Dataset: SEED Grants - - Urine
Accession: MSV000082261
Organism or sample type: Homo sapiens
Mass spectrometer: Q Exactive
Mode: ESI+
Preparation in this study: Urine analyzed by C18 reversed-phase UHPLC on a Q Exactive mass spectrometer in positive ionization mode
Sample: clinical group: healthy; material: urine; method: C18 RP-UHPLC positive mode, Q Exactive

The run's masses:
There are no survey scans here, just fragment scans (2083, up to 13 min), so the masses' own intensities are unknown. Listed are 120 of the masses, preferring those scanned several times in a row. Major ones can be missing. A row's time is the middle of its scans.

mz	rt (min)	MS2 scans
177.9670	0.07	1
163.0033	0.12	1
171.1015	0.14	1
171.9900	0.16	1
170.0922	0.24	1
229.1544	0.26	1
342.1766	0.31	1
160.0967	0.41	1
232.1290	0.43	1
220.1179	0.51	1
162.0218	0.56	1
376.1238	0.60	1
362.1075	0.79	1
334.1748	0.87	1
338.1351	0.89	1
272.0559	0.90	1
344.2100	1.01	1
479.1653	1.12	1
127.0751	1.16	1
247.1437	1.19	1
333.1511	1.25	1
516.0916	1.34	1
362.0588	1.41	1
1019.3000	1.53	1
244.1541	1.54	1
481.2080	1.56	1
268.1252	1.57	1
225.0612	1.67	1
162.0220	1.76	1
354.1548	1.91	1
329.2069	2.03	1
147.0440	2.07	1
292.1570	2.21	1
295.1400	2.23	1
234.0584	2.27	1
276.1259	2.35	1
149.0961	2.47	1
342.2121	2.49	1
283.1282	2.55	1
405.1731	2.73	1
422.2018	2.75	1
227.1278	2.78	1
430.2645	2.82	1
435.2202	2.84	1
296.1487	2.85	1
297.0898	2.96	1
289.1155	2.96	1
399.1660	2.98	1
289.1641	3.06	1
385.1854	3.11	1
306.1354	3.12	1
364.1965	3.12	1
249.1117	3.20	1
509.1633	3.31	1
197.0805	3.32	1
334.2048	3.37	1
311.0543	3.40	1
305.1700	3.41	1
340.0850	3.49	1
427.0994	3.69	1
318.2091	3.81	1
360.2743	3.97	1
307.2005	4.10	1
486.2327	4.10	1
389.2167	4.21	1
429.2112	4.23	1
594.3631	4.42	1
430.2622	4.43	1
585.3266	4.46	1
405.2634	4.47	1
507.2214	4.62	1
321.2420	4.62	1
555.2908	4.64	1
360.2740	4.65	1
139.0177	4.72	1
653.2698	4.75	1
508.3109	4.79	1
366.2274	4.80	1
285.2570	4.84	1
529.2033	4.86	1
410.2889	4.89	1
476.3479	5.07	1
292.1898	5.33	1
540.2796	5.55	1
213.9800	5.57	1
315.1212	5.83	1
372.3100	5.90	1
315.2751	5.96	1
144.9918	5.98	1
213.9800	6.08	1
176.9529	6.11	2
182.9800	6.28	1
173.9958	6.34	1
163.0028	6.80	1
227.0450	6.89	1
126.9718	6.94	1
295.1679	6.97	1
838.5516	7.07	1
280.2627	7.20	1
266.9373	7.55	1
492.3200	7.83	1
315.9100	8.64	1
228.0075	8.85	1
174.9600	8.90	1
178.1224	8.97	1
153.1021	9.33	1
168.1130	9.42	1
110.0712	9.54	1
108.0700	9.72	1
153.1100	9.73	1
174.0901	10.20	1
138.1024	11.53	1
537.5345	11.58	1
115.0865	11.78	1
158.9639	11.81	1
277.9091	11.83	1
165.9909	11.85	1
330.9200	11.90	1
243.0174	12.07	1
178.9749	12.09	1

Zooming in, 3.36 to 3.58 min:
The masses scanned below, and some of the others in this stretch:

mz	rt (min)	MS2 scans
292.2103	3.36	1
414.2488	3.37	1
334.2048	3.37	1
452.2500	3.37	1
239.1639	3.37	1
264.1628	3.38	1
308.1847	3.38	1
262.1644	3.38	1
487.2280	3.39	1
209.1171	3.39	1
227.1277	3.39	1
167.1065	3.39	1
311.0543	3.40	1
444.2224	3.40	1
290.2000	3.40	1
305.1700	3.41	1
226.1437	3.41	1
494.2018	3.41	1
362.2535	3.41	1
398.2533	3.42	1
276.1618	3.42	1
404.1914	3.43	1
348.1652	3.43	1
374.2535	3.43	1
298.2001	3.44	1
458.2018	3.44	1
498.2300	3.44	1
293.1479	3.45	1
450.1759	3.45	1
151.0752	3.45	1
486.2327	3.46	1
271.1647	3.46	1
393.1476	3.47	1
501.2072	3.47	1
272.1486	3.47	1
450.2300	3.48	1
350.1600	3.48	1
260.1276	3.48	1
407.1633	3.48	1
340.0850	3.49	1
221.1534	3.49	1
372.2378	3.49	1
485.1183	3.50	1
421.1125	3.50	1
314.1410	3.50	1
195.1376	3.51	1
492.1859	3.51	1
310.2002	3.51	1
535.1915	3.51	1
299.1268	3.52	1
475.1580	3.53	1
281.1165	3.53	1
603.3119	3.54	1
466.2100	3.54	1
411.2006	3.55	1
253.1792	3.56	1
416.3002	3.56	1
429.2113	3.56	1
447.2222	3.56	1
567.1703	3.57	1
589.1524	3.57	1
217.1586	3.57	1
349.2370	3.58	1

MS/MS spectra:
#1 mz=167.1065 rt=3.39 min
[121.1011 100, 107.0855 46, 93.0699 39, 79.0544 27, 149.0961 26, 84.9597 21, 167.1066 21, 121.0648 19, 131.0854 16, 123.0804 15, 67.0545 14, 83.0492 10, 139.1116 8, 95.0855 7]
Composition C10H15O2+; not identified further. (p = 1.00).
Peak formulas, by exact mass: 67.0545 = C5H7+; 79.0544 = C6H7+ (loss of C4H8O2); 83.0492 = C5H7O+ (loss of C5H8O); 93.0699 = C7H9+ (loss of C3H6O2); 95.0855 = C7H11+ (loss of C3H4O2); 107.0855 = C8H11+ (loss of C2H4O2); 121.0648 = C8H9O+ (loss of C2H6O); 121.1011 = C9H13+ (loss of CH2O2); 123.0804 = C8H11O+ (loss of C2H4O); 131.0854 = C10H11+ (loss of 2 H2O); 139.1116 = C9H15O+ (loss of CO); 149.0961 = C10H13O+ (loss of H2O); 167.1066 = precursor

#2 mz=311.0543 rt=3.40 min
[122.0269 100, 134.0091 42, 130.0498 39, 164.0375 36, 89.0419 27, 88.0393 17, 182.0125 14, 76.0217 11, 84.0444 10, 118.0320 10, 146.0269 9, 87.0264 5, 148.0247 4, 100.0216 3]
[M+H]+ of C10H18N2O3S3; best candidate, uncertain: CSCCCNC(=S)SCC(NC(C)=O)C(=O)O. (p = 0.64). Class: Carboxylic acids and derivatives.
Ranked candidates for C10H18N2O3S3 [M+H]+: 0.64 CSCCCNC(=S)SCC(NC(C)=O)C(=O)O; 0.36 none of these
Peak formulas, by exact mass: 76.0217 = C2H6NS+; 84.0444 = C4H6NO+; 87.0264 = C4H7S+; 88.0393 = C3H6NO2+; 89.0419 = C4H9S+; 118.0320 = C4H8NOS+; 122.0269 = C3H8NO2S+; 130.0498 = C5H8NO3+; 134.0091 = C4H8NS2+; 146.0269 = C5H8NO2S+; 148.0247 = C5H10NS2+; 164.0375 = C5H10NO3S+; 182.0125 = C5H12NS3+

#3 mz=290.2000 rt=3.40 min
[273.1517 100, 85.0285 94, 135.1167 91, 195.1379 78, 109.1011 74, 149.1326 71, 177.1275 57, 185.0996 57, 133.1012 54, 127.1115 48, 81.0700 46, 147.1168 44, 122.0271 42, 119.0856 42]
Fragments with one fitting formula: 127.1115 C8H15O+, 109.1011 C8H13+, 85.0285 C4H5O2+, 81.0700 C6H9+.

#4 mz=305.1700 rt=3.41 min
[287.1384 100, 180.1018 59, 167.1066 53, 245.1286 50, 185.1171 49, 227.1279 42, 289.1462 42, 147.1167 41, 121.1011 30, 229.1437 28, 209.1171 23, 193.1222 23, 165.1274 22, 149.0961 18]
Fragments with one fitting formula: 165.1274 C11H17O+, 149.0961 C10H13O+, 147.1167 C11H15+, 121.1011 C9H13+.

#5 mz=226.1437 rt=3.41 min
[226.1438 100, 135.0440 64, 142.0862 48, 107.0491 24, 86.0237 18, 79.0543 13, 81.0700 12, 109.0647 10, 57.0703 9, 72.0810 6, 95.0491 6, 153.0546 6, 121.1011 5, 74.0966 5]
Composition C12H20NO3+; not identified further. (p = 0.99).
Peak formulas, by exact mass: 57.0703 = C4H9+; 72.0810 = C4H10N+; 74.0966 = C4H12N+; 79.0543 = C6H7+; 81.0700 = C6H9+; 86.0237 = C3H4NO2+; 95.0491 = C6H7O+; 107.0491 = C7H7O+; 109.0647 = C7H9O+; 121.1011 = C9H13+; 142.0862 = C7H12NO2+ (loss of C5H8O); 153.0546 = C8H9O3+ (loss of C4H11N); 226.1438 = precursor

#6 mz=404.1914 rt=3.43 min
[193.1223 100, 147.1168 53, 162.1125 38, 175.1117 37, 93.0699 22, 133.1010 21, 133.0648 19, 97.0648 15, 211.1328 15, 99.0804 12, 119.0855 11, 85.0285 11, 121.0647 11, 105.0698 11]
Composition C18H30NO9+; not identified further. (p = 0.99).
Peak formulas, by exact mass: 85.0285 = C4H5O2+; 93.0699 = C7H9+; 97.0648 = C6H9O+; 99.0804 = C6H11O+; 105.0698 = C8H9+; 119.0855 = C9H11+; 121.0647 = C8H9O+; 133.0648 = C9H9O+; 133.1010 = C10H13+; 147.1168 = C11H15+; 162.1125 = C7H16NO3+; 175.1117 = C12H15O+; 193.1223 = C12H17O2+; 211.1328 = C12H19O3+

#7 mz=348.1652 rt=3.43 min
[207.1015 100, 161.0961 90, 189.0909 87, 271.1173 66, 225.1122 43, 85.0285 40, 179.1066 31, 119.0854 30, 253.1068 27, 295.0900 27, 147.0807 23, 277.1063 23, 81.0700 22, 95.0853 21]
Likely formula C15H22O8 ([M+NH4]+, ion C15H26NO8+). (p = 0.93).
Peak formulas, by exact mass: 81.0700 = C6H9+; 85.0285 = C4H5O2+; 95.0853 = C7H11+; 119.0854 = C9H11+; 147.0807 = C10H11O+; 161.0961 = C11H13O+; 179.1066 = C11H15O2+; 189.0909 = C12H13O2+; 207.1015 = C12H15O3+; 225.1122 = C12H17O4+; 253.1068 = C13H17O5+; 271.1173 = C13H19O6+ (loss of C2H7NO2); 277.1063 = C15H17O5+

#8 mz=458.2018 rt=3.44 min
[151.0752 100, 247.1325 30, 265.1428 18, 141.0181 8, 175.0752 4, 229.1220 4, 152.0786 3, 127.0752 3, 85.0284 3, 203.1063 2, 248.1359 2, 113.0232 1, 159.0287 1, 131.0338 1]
Likely formula C21H28O10 ([M+NH4]+, ion C21H32NO10+). (p = 1.00). Class: Organooxygen compounds.
Ranked candidates for C21H28O10 [M+NH4]+: 0.45 gamma-CEHC glucuronide, Cc1c(OC2OC(C(=O)O)C(O)C(O)C2O)cc2c(c1C)OC(C)(CCC(=O)O)CC2; 0.55 none of these
Peak formulas, by exact mass: 141.0181 = C6H5O4+; 151.0752 = C9H11O2+; 175.0752 = C11H11O2+; 229.1220 = C15H17O2+; 247.1325 = C15H19O3+; 265.1428 = C15H21O4+

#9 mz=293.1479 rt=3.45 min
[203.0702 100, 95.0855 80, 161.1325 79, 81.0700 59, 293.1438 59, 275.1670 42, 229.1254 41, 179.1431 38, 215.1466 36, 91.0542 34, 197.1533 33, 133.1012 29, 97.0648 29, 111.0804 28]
Fragments with one fitting formula: 161.1325 C12H17+, 133.1012 C10H13+, 111.0804 C7H11O+, 97.0648 C6H9O+, 95.0855 C7H11+, 91.0542 C7H7+, 81.0700 C6H9+. Often a marker: 91.0542 (benzyl or tropylium); isomers are possible.

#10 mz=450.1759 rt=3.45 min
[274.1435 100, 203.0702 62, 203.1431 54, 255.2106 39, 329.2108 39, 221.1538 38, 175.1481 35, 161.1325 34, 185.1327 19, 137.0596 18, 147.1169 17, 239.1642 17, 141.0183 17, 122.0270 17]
Likely formula C22H27NO9 ([M+H]+, ion C22H28NO9+). This scan alone may not settle the call. (p = 0.86).
Ranked candidates for C22H27NO9 [M+H]+: 0.16 O=C(O)C1OC(Oc2cc(C=CC=CC(=O)N3CCCCC3)ccc2O)C(O)C(O)C1O; 0.06 O=C(O)C1OC(Oc2ccc(C=CC=CC(=O)N3CCCCC3)cc2O)C(O)C(O)C1O (in silico); 0.78 none of these
Peak formulas, by exact mass: 137.0596 = C8H9O2+; 141.0183 = C6H5O4+; 147.1169 = C11H15+; 161.1325 = C12H17+; 175.1481 = C13H19+; 185.1327 = C14H17+; 203.0702 = C12H11O3+; 203.1431 = C14H19O+; 221.1538 = C14H21O2+; 239.1642 = C14H23O3+; 255.2106 = C19H27+; 274.1435 = C16H20NO3+

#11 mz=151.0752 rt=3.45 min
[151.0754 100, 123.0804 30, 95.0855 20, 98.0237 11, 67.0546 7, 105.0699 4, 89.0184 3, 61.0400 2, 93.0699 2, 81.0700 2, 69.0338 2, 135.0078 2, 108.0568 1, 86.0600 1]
Composition C9H11O2+; not identified further. (p = 0.99).
Peak formulas, by exact mass: 67.0546 = C5H7+ (loss of C4H4O2); 69.0338 = C4H5O+ (loss of C5H6O); 81.0700 = C6H9+ (loss of C3H2O2); 93.0699 = C7H9+ (loss of C2H2O2); 95.0855 = C7H11+ (loss of C2O2); 105.0699 = C8H9+ (loss of CH2O2); 123.0804 = C8H11O+ (loss of CO); 151.0754 = precursor

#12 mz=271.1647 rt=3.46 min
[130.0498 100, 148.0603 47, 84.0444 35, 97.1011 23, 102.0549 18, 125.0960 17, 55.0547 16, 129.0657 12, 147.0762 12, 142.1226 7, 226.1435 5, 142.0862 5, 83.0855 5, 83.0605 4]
Likely formula C13H22N2O4 ([M+H]+, ion C13H23N2O4+). (p = 0.88).
Peak formulas, by exact mass: 55.0547 = C4H7+; 83.0605 = C4H7N2+; 83.0855 = C6H11+; 84.0444 = C4H6NO+; 97.1011 = C7H13+; 102.0549 = C4H8NO2+; 125.0960 = C8H13O+; 129.0657 = C5H9N2O2+; 130.0498 = C5H8NO3+; 142.0862 = C7H12NO2+; 142.1226 = C8H16NO+; 147.0762 = C5H11N2O3+; 148.0603 = C5H10NO4+; 226.1435 = C12H20NO3+ (loss of CH3NO)

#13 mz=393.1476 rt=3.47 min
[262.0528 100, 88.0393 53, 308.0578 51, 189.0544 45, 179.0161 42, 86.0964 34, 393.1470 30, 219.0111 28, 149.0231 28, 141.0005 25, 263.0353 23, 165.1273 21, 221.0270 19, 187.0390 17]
Likely formula C19H24N2O5S ([M+H]+, ion C19H25N2O5S+). (p = 0.81).
Peak formulas, by exact mass: 86.0964 = C5H12N+; 88.0393 = C3H6NO2+; 141.0005 = C6H5O2S+; 149.0231 = C8H5O3+; 165.1273 = C11H17O+; 179.0161 = C9H7O2S+; 189.0544 = C11H9O3+; 219.0111 = C11H7O3S+; 221.0270 = C11H9O3S+; 262.0528 = C13H12NO3S+; 308.0578 = C14H14NO5S+ (loss of C5H11N); 393.1470 = precursor

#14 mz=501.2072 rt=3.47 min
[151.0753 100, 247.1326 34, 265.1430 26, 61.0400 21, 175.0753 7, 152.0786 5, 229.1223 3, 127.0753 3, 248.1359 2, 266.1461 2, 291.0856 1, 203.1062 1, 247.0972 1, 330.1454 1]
Formula candidates: C22H33N2O11+, score 0.62. Under C22H33N2O11+: fragment formulas: 265.1430 C15H21O4+, 247.1326 C15H19O3+, 175.0753 C11H11O2+, 151.0753 C9H11O2+.

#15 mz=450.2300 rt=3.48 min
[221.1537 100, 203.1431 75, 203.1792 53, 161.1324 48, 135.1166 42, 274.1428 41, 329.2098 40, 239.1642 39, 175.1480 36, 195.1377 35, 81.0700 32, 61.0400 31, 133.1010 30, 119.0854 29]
Formula candidates: C24H36NO5S+, score 0.81. Under C24H36NO5S+: assigned product ions: 329.2098 C21H29O3+, 274.1428 C16H20NO3+, 239.1642 C14H23O3+, 221.1537 C14H21O2+, 203.1792 C15H23+, 203.1431 C14H19O+, 195.1377 C12H19O2+, 175.1480 C13H19+, 161.1324 C12H17+, 135.1166 C10H15+, 133.1010 C10H13+, 119.0854 C9H11+, 81.0700 C6H9+.

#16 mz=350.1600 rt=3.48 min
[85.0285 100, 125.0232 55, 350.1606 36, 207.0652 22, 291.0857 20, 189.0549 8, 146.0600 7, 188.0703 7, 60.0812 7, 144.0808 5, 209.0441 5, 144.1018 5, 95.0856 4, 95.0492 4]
Composition C18H24NO6+; not identified further. (p = 0.99).
Peak formulas, by exact mass: 60.0812 = C3H10N+; 85.0285 = C4H5O2+; 95.0492 = C6H7O+; 95.0856 = C7H11+; 125.0232 = C6H5O3+; 144.0808 = C10H10N+; 144.1018 = C7H14NO2+; 146.0600 = C9H8NO+; 188.0703 = C11H10NO2+; 189.0549 = C11H9O3+; 207.0652 = C11H11O4+; 209.0441 = C10H9O5+; 291.0857 = C15H15O6+ (loss of C3H9N); 350.1606 = precursor

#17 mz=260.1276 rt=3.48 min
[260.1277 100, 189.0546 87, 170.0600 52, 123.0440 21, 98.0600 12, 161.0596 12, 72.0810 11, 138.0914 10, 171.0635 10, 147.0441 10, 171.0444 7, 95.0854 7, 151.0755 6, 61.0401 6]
Likely formula C15H17NO3 ([M+H]+, ion C15H18NO3+). (p = 0.98). Class: Phenols.
Ranked candidates for C15H17NO3 [M+H]+: 0.11 O=C(C=CC=Cc1ccc(O)c(O)c1)N1CCCC1 (in silico); 0.89 none of these
Peak formulas, by exact mass: 72.0810 = C4H10N+; 95.0854 = C7H11+; 98.0600 = C5H8NO+; 123.0440 = C7H7O2+; 138.0914 = C8H12NO+; 147.0441 = C9H7O2+; 151.0755 = C9H11O2+; 161.0596 = C10H9O2+ (loss of C5H9NO); 170.0600 = C11H8NO+ (loss of C4H10O2); 171.0444 = C11H7O2+ (loss of C4H11NO); 189.0546 = C11H9O3+ (loss of C4H9N); 260.1277 = precursor

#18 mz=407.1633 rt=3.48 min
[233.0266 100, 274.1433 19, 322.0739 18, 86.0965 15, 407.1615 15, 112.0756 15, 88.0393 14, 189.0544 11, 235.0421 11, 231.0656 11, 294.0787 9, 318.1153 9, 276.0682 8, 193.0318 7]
Likely formula C20H26N2O5S ([M+H]+, ion C20H27N2O5S+). (p = 0.89). Class: Carboxylic acids and derivatives. This scan alone may not settle the call.
Peak formulas, by exact mass: 86.0965 = C5H12N+; 88.0393 = C3H6NO2+; 112.0756 = C6H10NO+; 189.0544 = C11H9O3+; 193.0318 = C10H9O2S+; 231.0656 = C13H11O4+; 233.0266 = C12H9O3S+; 235.0421 = C12H11O3S+; 274.1433 = C16H20NO3+; 276.0682 = C14H14NO3S+; 294.0787 = C14H16NO4S+; 318.1153 = C17H20NO3S+ (loss of C3H7NO2); 322.0739 = C15H16NO5S+ (loss of C5H11N); 407.1615 = precursor

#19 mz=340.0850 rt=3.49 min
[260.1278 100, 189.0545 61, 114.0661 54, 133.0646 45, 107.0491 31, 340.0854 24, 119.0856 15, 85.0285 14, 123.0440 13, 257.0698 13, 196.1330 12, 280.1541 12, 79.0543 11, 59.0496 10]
Likely formula C15H17NO6S ([M+H]+, ion C15H18NO6S+). (p = 0.87). Class: Organic sulfuric acids and derivatives.
Ranked candidates for C15H17NO6S [M+H]+: 0.05 O=C(C=CC=Cc1ccc(OS(=O)(=O)O)c(O)c1)N1CCCC1 (in silico); 0.05 O=C(C=CC=Cc1ccc(O)c(OS(=O)(=O)O)c1)N1CCCC1 (in silico); 0.90 none of these
Peak formulas, by exact mass: 59.0496 = C3H7O+; 79.0543 = C6H7+; 85.0285 = C4H5O2+; 107.0491 = C7H7O+; 119.0856 = C9H11+; 123.0440 = C7H7O2+; 133.0646 = C9H9O+; 189.0545 = C11H9O3+; 260.1278 = C15H18NO3+ (loss of SO3); 340.0854 = precursor

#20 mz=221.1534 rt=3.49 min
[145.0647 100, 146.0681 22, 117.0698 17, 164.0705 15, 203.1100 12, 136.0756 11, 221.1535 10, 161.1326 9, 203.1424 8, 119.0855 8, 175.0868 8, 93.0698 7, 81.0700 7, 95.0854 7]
Likely formula C14H20O2 ([M+H]+, ion C14H21O2+). Much of the strong signal is not assigned to this ion.

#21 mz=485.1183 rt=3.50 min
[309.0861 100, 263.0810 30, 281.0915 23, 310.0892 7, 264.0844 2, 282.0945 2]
Likely formula C23H20N2O10 ([M+H]+, ion C23H21N2O10+). (p = 0.76).
Ranked candidates for C23H20N2O10 [M+H]+: 0.13 O=C(OC1OC(C(=O)O)C(O)C(O)C1O)c1cc2c([nH]c3ccccc32)c(-c2ccc(CO)o2)n1 (in silico); 0.03 O=C(O)c1cc2c3ccccc3n(C3OC(C(=O)O)C(O)C(O)C3O)c2c(-c2ccc(CO)o2)n1 (in silico); 0.84 none of these
Peak formulas, by exact mass: 263.0810 = C16H11N2O2+; 281.0915 = C16H13N2O3+; 309.0861 = C17H13N2O4+

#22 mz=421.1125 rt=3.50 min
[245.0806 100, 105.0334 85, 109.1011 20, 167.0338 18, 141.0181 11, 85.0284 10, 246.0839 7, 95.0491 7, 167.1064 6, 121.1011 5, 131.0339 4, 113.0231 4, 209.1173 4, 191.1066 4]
Likely formula C20H20O10 ([M+H]+, ion C20H21O10+). (p = 0.99). Class: Organooxygen compounds.
Peak formulas, by exact mass: 85.0284 = C4H5O2+; 95.0491 = C6H7O+; 105.0334 = C7H5O+; 109.1011 = C8H13+; 113.0231 = C5H5O3+; 121.1011 = C9H13+; 131.0339 = C5H7O4+; 141.0181 = C6H5O4+; 167.0338 = C8H7O4+; 167.1064 = C10H15O2+; 191.1066 = C12H15O2+; 209.1173 = C12H17O3+; 245.0806 = C14H13O4+

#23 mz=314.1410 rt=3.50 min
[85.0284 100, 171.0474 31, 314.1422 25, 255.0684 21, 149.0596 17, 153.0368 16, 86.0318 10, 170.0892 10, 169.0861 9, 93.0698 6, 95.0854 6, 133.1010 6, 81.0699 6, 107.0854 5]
Ion formula probably C15H24NO4S+. This scan alone may not settle the call. (p = 0.73).
Peak formulas, by exact mass: 81.0699 = C6H9+; 85.0284 = C4H5O2+; 93.0698 = C7H9+; 95.0854 = C7H11+; 107.0854 = C8H11+; 133.1010 = C10H13+; 149.0596 = C9H9O2+; 153.0368 = C8H9OS+; 169.0861 = C9H13O3+; 171.0474 = C8H11O2S+; 255.0684 = C12H15O4S+ (loss of C3H9N); 314.1422 = precursor

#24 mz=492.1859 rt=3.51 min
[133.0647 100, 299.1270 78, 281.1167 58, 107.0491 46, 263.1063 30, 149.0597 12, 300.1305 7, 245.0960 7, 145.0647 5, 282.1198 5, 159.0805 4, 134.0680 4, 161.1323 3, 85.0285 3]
[M+NH4]+ of C24H26O10; a weak lead is Enterolactone 3''-glucuronide, O=C1OCC(Cc2cccc(OC3OC(C(=O)O)C(O)C(O)C3O)c2)C1Cc1cccc(O)c1 or something close to it. (p = 0.52). Class: Lignan glycosides.
Ranked candidates for C24H26O10 [M+NH4]+: 0.26 Enterolactone 3''-glucuronide, O=C1OCC(Cc2cccc(OC3OC(C(=O)O)C(O)C(O)C3O)c2)C1Cc1cccc(O)c1; 0.24 Enterolactone 3'-glucuronide, O=C1OCC(Cc2cccc(O)c2)C1Cc1cccc(OC2OC(C(=O)O)C(O)C(O)C2O)c1; 0.50 none of these
Peak formulas, by exact mass: 107.0491 = C7H7O+; 133.0647 = C9H9O+; 145.0647 = C10H9O+; 149.0597 = C9H9O2+; 159.0805 = C11H11O+; 245.0960 = C18H13O+; 263.1063 = C18H15O2+; 281.1167 = C18H17O3+; 299.1270 = C18H19O4+

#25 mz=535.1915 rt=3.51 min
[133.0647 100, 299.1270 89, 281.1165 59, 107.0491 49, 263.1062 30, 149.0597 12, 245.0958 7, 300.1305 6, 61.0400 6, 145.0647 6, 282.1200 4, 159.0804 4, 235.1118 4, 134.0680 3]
Formula candidates: C25H31N2O11+, score 0.49. Fragments with one fitting formula: 107.0491 C7H7O+.

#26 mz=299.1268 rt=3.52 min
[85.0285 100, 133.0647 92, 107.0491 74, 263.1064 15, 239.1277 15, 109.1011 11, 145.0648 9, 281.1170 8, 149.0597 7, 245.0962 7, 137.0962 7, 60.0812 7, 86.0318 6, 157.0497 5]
Composition C18H19O4+; not identified further. (p = 1.00).
Peak formulas, by exact mass: 85.0285 = C4H5O2+; 107.0491 = C7H7O+; 109.1011 = C8H13+; 133.0647 = C9H9O+; 137.0962 = C9H13O+; 145.0648 = C10H9O+; 149.0597 = C9H9O2+; 157.0497 = C7H9O4+; 245.0962 = C18H13O+ (loss of 3 H2O); 263.1064 = C18H15O2+ (loss of 2 H2O); 281.1170 = C18H17O3+ (loss of H2O)

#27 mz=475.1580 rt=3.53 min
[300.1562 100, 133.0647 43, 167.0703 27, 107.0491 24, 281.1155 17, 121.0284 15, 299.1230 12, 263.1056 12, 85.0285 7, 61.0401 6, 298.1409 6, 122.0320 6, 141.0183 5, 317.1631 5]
Comes out with scan 24, and together they fit one molecule, C24H26O10, as [M+NH4]+ there and [M+H]+ here. So this ion is probably C24H27O10+.

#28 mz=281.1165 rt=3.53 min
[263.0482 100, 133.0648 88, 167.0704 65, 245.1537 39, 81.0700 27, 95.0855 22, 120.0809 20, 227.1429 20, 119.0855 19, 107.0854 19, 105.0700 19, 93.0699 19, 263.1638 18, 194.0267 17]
Fragments with one fitting formula: 120.0809 C8H10N+, 119.0855 C9H11+, 107.0854 C8H11+, 105.0700 C8H9+, 95.0855 C7H11+, 93.0699 C7H9+, 81.0700 C6H9+. Often a marker: 120.0809 (phenylalanine immonium); isomers are possible.

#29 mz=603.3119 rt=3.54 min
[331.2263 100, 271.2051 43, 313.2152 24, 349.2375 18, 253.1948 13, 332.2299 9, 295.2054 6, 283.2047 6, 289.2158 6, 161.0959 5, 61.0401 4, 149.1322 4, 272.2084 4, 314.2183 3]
Formula candidates: C28H47N2O12+, score 0.25.

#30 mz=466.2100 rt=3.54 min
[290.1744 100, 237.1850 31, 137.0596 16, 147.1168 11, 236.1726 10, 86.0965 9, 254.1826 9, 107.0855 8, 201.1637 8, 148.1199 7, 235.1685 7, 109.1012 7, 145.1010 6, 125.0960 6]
Fragments with one fitting formula: 147.1168 C11H15+, 145.1010 C11H13+, 125.0960 C8H13O+, 109.1012 C8H13+, 107.0855 C8H11+, 86.0965 C5H12N+.

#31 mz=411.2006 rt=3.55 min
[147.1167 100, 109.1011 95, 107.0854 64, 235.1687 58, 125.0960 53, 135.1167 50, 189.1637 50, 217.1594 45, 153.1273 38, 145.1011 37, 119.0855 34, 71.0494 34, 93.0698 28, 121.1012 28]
Ion formula probably C21H31O8+. (p = 0.56).
Peak formulas, by exact mass: 71.0494 = C4H7O+; 93.0698 = C7H9+; 107.0854 = C8H11+; 109.1011 = C8H13+; 119.0855 = C9H11+; 121.1012 = C9H13+; 125.0960 = C8H13O+; 135.1167 = C10H15+; 145.1011 = C11H13+; 147.1167 = C11H15+; 153.1273 = C10H17O+; 189.1637 = C14H21+; 217.1594 = C15H21O+; 235.1687 = C15H23O2+

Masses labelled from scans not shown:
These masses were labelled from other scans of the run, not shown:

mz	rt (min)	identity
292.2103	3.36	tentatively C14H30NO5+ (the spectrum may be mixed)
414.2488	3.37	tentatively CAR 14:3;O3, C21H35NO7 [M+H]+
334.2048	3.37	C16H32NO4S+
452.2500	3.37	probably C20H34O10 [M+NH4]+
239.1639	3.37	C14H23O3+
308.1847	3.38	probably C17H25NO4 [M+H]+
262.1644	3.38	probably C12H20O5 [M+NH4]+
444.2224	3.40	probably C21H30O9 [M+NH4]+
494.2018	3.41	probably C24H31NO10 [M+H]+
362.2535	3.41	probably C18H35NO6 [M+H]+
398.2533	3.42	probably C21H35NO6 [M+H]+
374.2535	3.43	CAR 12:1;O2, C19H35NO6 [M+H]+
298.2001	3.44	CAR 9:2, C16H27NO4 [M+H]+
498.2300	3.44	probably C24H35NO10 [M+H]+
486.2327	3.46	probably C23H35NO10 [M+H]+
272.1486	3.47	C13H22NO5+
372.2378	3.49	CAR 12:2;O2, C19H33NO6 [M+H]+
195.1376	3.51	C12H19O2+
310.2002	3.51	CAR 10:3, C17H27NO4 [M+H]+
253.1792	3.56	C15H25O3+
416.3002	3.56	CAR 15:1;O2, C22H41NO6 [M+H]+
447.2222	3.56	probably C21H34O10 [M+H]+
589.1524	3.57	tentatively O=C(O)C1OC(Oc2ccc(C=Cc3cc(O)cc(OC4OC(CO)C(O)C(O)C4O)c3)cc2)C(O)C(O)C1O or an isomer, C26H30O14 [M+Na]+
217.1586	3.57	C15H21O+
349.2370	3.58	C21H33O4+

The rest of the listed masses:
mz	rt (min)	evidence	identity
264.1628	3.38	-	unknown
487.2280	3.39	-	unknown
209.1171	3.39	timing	probably [M+H-2H2O]+ of the molecule that gives 262.1644 (C12H20O5)
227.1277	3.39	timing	probably [M+H-H2O]+ of the molecule that gives 262.1644 (C12H20O5)
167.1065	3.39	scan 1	C10H15O2+
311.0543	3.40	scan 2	tentatively CSCCCNC(=S)SCC(NC(C)=O)C(=O)O, C10H18N2O3S3 [M+H]+
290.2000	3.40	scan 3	unknown
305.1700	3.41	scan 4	unknown
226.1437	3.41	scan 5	C12H20NO3+
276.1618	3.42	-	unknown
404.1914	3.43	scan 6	C18H30NO9+
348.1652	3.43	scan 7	probably C15H22O8 [M+NH4]+
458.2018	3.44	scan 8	probably C21H28O10 [M+NH4]+
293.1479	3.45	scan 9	unknown
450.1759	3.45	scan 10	probably C22H27NO9 [M+H]+
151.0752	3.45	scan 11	C9H11O2+
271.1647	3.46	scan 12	probably C13H22N2O4 [M+H]+
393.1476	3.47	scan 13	probably C19H24N2O5S [M+H]+
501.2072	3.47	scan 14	unknown
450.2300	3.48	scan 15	unknown
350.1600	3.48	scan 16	C18H24NO6+
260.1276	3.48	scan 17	probably C15H17NO3 [M+H]+
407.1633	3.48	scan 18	probably C20H26N2O5S [M+H]+
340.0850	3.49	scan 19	probably C15H17NO6S [M+H]+
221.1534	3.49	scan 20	probably C14H20O2 [M+H]+ (the spectrum may be mixed)
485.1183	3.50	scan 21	probably C23H20N2O10 [M+H]+
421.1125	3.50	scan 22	probably C20H20O10 [M+H]+
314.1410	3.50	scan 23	tentatively C15H24NO4S+
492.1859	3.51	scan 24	tentatively Enterolactone 3''-glucuronide or an isomer, C24H26O10 [M+NH4]+
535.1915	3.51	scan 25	unknown
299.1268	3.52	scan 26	C18H19O4+
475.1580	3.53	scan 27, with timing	probably [M+H]+ of the molecule that gives 492.1859 (tentatively Enterolactone 3''-glucuronide or an isomer)
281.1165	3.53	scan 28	unknown
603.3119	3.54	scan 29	unknown
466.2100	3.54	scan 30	unknown
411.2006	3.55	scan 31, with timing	probably [M+H-2H2O]+ of the molecule that gives 447.2222 (C21H34O10)
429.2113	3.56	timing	probably [M+H-H2O]+ of the molecule that gives 447.2222 (C21H34O10)
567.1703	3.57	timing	probably [M+H]+ of the molecule that gives 589.1524 (C26H30O14)

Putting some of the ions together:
- At 3.38 min, 3 masses probably come from one molecule, C12H20O5: 262.1644 [M+NH4]+, 227.1277 [M+H-H2O]+ and 209.1171 [M+H-2H2O]+.
- At 3.51 min, 2 masses probably come from one molecule, tentatively Enterolactone 3''-glucuronide or an isomer (C24H26O10): 492.1859 [M+NH4]+ and 475.1580 [M+H]+.
- At 3.56 min, 3 masses probably come from one molecule, C21H34O10: 447.2222 [M+H]+, 429.2113 [M+H-H2O]+ and 411.2006 [M+H-2H2O]+.
- At 3.57 min, 2 masses probably come from one molecule, tentatively O=C(O)C1OC(Oc2ccc(C=Cc3cc(O)cc(OC4OC(CO)C(O)C(O)C4O)c3)cc2)C(O)C(O)C1O or an isomer (C26H30O14): 589.1524 [M+Na]+ and 567.1703 [M+H]+.